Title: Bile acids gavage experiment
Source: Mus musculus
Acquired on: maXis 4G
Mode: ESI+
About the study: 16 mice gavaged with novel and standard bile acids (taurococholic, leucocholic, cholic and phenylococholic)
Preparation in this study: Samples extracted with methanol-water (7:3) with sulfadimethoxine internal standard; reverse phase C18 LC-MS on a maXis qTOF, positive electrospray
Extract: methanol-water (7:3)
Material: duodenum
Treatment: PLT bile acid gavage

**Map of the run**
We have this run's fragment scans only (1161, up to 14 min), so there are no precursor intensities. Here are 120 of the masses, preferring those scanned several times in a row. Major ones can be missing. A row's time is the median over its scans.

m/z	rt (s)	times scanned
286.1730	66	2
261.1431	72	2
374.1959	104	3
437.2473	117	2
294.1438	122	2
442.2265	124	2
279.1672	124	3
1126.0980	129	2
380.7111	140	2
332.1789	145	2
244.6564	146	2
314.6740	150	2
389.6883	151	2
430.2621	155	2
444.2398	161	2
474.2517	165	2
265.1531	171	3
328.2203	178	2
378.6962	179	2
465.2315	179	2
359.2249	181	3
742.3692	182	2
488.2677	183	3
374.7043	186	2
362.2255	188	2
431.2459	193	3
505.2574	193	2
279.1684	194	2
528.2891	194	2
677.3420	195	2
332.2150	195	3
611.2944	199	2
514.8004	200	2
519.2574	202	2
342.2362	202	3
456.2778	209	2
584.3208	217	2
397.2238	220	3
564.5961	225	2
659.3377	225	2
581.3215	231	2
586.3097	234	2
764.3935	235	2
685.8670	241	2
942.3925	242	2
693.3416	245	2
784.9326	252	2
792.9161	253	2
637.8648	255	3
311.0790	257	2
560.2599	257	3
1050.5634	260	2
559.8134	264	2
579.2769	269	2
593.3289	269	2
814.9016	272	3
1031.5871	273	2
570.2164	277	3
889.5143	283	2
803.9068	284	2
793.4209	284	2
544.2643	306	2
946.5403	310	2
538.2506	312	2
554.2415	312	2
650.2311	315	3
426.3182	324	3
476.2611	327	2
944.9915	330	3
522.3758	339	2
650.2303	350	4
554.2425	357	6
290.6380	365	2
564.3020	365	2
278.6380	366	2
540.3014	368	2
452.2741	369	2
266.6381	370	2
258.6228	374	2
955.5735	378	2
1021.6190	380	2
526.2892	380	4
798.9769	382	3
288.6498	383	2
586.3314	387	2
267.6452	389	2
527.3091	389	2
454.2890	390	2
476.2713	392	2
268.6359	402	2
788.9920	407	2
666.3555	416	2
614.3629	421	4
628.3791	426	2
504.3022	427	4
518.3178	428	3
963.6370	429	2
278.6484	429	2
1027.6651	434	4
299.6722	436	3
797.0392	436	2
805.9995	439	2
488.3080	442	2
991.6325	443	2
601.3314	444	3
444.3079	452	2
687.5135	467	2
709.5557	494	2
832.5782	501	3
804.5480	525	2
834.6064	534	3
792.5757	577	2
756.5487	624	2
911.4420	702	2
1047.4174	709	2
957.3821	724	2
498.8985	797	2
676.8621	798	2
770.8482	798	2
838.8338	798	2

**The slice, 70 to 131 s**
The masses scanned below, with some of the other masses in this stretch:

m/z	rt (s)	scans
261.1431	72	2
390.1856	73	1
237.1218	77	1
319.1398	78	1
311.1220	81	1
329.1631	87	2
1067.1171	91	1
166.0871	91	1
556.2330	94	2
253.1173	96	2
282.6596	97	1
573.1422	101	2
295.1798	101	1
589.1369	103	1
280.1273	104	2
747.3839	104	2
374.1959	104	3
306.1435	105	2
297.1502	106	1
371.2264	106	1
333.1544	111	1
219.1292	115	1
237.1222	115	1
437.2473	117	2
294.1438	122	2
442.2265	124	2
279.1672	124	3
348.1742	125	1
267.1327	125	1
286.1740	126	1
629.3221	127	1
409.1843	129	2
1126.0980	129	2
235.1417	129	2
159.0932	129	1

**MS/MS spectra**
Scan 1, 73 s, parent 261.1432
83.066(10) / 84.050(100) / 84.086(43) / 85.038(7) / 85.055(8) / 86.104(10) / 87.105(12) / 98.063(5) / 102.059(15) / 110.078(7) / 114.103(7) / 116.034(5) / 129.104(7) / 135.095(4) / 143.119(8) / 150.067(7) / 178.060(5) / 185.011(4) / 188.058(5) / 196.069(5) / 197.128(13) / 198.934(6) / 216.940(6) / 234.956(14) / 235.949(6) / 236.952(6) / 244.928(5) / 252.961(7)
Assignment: The ion is C11H21N2O5+. This scan alone may not settle the call. Some main peaks are unassigned, so the spectrum may be mixed.

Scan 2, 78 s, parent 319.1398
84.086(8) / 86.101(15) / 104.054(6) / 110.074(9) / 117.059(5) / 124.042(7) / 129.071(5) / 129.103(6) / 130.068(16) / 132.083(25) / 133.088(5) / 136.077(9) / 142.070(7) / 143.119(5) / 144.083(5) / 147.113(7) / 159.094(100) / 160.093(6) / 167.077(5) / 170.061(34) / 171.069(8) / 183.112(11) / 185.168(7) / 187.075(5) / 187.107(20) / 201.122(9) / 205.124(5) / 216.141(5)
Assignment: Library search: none. Formula: undetermined. By mass alone: 147.113 C6H15N2O2+, 129.103 C6H13N2O+.

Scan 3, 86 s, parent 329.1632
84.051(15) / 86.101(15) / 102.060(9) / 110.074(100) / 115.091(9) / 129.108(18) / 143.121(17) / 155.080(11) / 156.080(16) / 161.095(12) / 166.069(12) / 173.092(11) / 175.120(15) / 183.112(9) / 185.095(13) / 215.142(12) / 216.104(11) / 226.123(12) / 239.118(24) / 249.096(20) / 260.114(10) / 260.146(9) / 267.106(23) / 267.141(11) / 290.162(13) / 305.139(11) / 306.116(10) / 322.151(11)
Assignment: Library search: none. Formula: undetermined. By mass alone: 173.092 C7H13N2O3+, 156.080 C11H10N+.

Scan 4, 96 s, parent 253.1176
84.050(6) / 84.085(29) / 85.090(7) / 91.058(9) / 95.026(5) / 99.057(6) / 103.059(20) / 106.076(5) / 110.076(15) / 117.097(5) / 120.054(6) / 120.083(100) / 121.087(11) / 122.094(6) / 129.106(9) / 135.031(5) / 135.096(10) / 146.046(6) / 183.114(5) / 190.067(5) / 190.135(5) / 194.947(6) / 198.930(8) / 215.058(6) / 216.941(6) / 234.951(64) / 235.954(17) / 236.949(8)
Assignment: Ion formula probably C12H17N2O4+. This scan alone may not settle the call. Some main peaks are unassigned, so the spectrum may be mixed.

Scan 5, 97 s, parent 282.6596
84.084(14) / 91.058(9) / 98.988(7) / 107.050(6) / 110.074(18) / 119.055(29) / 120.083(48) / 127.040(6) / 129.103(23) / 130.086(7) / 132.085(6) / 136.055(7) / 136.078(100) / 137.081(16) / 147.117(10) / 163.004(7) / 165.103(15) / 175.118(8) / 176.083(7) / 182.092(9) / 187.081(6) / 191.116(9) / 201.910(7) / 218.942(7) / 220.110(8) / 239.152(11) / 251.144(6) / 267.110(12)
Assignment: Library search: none. Formula: undetermined.

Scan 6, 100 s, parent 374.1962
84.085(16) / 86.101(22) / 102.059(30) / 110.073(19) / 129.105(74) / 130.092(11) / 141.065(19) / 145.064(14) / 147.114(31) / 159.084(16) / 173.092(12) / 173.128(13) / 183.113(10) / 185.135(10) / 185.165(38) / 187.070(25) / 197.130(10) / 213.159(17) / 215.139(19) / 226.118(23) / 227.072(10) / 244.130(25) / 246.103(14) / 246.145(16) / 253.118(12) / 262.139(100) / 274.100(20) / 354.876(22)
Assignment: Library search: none. Formula: undetermined. By mass alone: 173.092 C7H13N2O3+.

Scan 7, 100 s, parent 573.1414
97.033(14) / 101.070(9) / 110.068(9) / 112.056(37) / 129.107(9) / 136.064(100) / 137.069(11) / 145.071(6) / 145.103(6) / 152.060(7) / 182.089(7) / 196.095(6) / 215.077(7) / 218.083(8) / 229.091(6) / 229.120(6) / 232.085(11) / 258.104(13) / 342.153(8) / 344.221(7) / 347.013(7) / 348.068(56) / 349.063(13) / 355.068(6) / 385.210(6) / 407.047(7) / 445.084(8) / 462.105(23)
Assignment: Ion C19H26N8O11P+, likely [M+H]+ of C19H25N8O11P; structure open. Estimated probability 0.84.
Peak assignments:
m/z 445.084 C9H18N8O11P+
m/z 344.221 C17H26N7O+
m/z 232.085 C8H15N3O3P+
Ranked candidates for C19H25N8O11P [M+H]+:
CpA, Nc1ccn(C2OC(CO)C(OP(=O)(O)OCC3OC(n4cnc5c(N)ncnc54)C(O)C3O)C2O)c(=O)n1, p=26%
Nc1ccn(C2OC(COP(=O)(O)OC3C(CO)OC(n4cnc5c(N)ncnc54)C3O)C(O)C2O)c(=O)n1, p=18%
Nc1ccn(C2OC(CO)C(O)C2OP(=O)(O)OCC2OC(n3cnc4c(N)ncnc43)C(O)C2O)c(=O)n1, p=15%
Nc1ccn(C2OC(COP(=O)(O)OC3C(O)C(CO)OC3n3cnc4c(N)ncnc43)C(O)C2O)c(=O)n1, p=10%
Nc1ccn(C2OC(COP(=O)(O)OCC3OC(n4cnc5c(N)ncnc54)C(O)C3O)C(O)C2O)c(=O)n1, p=4%
none of these, p=27%

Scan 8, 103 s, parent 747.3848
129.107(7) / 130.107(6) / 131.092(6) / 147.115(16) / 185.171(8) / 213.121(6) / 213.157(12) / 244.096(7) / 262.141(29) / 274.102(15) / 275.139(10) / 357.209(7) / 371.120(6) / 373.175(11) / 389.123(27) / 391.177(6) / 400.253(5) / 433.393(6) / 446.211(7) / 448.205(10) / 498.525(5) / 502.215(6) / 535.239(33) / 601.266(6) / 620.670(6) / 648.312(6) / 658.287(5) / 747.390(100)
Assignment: Ion C31H55N8O13+, likely [M+H]+ of C31H54N8O13; structure open. This scan alone may not settle the call. Estimated probability 0.72.
Peak assignments:
m/z 747.390 C31H55N8O13+ precursor
m/z 535.239 C24H39O13+
m/z 502.215 C20H32N5O10+
m/z 389.123 C20H21O8+
m/z 275.139 C15H19N2O3+
m/z 274.102 C8H14N6O5+•
m/z 131.092 C4H11N4O+
Ranked candidates for C31H54N8O13 [M+H]+:
CC(C)CC(NC(=O)C(N)C(C)C)C(=O)NC(CO)C(=O)NCC(=O)NC(CCC(=O)O)C(=O)NC(CC(=O)O)C(=O)NC(CCCCN)C(=O)O, p=28%
CCC(C)C(NC(=O)C(N)C(C)C)C(=O)NC(CO)C(=O)NCC(=O)NC(CCC(=O)O)C(=O)NC(CC(=O)O)C(=O)NC(CCCCN)C(=O)O (in silico), p=6%
CC(C)CC(NC(=O)C(N)C(C)C)C(=O)NC(CO)C(=O)NC(C)C(=O)NC(CC(=O)O)C(=O)NC(CC(=O)O)C(=O)NC(CCCCN)C(=O)O, p=3%
none of these, p=63%

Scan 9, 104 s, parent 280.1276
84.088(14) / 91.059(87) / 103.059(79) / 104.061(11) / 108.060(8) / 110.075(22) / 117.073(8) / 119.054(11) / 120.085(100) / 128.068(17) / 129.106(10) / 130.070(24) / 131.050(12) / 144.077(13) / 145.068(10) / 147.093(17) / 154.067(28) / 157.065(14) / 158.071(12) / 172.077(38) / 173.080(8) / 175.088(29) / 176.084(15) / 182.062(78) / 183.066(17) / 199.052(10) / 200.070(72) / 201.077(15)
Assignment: The ion is C13H18N3O4+. This scan alone may not settle the call. Some main peaks are unassigned, so the spectrum may be mixed.

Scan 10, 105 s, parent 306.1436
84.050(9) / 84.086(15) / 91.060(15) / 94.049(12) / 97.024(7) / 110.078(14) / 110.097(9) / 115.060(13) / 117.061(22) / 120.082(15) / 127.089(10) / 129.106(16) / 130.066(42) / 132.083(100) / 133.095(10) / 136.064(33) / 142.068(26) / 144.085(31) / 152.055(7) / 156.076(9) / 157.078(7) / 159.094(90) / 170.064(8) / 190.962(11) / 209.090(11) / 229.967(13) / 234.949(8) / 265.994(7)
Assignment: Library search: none. Formula: undetermined. By mass alone: 130.066 C9H8N+, 110.097 C7H12N+. Commonly read as 130.066 (indole methylene), though other structures fit.

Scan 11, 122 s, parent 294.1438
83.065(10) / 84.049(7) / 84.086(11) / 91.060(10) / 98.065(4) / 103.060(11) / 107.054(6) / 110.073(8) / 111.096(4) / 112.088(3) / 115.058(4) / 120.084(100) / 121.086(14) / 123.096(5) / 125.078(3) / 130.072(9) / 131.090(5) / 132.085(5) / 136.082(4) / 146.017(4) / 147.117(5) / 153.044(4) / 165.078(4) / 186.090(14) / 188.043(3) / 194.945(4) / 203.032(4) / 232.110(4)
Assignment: The ion is C14H20N3O4+. This scan alone may not settle the call. Some main peaks are unassigned, so the spectrum may be mixed.

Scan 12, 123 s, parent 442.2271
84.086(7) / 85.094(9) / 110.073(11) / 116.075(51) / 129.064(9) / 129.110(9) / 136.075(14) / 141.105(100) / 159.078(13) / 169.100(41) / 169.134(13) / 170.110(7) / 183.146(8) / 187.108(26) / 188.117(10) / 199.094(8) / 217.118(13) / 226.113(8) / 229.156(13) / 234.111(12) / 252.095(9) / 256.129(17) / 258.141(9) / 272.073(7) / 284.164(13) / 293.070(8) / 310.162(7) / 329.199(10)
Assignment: Ion formula probably C19H32N5O7+. This scan alone may not settle the call.

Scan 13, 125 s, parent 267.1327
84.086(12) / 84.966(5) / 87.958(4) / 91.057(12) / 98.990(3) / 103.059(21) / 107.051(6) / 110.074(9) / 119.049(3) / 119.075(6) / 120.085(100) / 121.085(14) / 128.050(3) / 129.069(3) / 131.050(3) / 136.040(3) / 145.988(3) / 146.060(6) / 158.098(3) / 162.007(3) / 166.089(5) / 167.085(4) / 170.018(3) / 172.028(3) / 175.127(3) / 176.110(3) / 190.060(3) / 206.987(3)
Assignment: Ion formula probably C13H19N2O4+. This scan alone may not settle the call. Some main peaks are unassigned, so the spectrum may be mixed.

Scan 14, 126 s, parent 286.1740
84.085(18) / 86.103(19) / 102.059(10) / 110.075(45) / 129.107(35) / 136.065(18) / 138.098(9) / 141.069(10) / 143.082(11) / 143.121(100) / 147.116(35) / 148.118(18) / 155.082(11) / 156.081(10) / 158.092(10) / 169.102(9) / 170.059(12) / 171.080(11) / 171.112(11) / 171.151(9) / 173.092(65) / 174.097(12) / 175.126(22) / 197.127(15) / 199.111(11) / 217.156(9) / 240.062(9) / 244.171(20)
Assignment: Ion C13H24N3O4+, likely [M+H]+ of C13H23N3O4; structure open. Some main peaks are unassigned, so the spectrum may be mixed.

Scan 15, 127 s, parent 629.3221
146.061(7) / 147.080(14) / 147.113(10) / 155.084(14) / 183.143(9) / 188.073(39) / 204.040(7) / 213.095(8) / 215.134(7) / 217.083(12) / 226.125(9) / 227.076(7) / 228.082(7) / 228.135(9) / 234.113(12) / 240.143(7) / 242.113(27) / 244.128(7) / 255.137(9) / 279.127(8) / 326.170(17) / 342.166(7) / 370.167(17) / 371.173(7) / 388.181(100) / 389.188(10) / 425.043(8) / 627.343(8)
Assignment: Ion C26H45N8O10+, likely [M+H]+ of C26H44N8O10; structure open. This scan alone may not settle the call. Estimated probability 0.71.
Peak assignments:
m/z 342.166 C15H24N3O6+
m/z 242.113 C10H16N3O4+
m/z 234.113 C13H16NO3+
m/z 228.135 C10H18N3O3+
m/z 228.082 C5H14N3O7+
m/z 227.076 C7H15O8+
m/z 204.040 C9H6N3O3+
m/z 147.113 C6H15N2O2+
m/z 147.080 C10H11O+
m/z 146.061 C9H8NO+

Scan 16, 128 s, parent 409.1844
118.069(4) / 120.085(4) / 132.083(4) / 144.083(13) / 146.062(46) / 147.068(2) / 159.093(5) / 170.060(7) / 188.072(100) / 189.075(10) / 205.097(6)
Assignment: The ion is C22H25N4O4+. This scan alone may not settle the call. Estimated probability 0.98.
Peak assignments:
m/z 205.097 C11H13N2O2+
m/z 188.072 C11H10NO2+
m/z 170.060 C11H8NO+

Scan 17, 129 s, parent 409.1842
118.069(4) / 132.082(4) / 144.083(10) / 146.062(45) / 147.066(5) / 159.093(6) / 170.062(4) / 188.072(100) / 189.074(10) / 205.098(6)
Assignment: Ion C22H25N4O4+, likely [M+H]+ of C22H24N4O4; structure open. This scan alone may not settle the call. Estimated probability 0.88.
Peak assignments:
m/z 205.098 C11H13N2O2+
m/z 188.072 C11H10NO2+
m/z 132.082 C9H10N+

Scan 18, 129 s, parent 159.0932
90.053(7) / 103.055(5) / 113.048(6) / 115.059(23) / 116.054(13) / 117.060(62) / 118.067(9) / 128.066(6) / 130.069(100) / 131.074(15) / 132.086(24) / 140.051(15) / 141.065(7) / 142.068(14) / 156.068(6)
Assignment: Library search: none. Formula: undetermined. Losses from the precursor: NH3 to 142.068. By mass alone: 103.055 C8H7+.

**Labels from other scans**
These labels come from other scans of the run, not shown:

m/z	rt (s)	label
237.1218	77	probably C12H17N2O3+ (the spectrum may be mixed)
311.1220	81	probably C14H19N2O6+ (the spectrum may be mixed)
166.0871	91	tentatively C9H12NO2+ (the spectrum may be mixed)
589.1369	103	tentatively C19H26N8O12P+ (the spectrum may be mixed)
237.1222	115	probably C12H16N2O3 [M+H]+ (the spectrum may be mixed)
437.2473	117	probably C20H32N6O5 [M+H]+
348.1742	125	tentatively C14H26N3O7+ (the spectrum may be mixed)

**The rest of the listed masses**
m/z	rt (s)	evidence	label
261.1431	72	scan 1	probably C11H21N2O5+ (the spectrum may be mixed)
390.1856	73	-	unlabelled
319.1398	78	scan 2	unlabelled
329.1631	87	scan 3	unlabelled
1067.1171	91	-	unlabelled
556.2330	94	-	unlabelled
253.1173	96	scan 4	tentatively C12H17N2O4+ (the spectrum may be mixed)
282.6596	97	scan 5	unlabelled
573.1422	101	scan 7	probably C19H25N8O11P [M+H]+
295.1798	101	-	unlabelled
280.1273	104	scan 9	probably C13H18N3O4+ (the spectrum may be mixed)
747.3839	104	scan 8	probably C31H54N8O13 [M+H]+
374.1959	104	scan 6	unlabelled
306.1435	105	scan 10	unlabelled
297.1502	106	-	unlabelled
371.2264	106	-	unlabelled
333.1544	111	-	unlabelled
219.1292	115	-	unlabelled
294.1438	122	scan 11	probably C14H20N3O4+ (the spectrum may be mixed)
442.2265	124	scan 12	tentatively C19H32N5O7+
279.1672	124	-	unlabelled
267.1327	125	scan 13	tentatively C13H19N2O4+ (the spectrum may be mixed)
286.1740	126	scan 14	probably C13H23N3O4 [M+H]+ (the spectrum may be mixed)
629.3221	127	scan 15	probably C26H44N8O10 [M+H]+
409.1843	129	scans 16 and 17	probably C22H24N4O4 [M+H]+
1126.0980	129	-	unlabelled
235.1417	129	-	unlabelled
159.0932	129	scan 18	unlabelled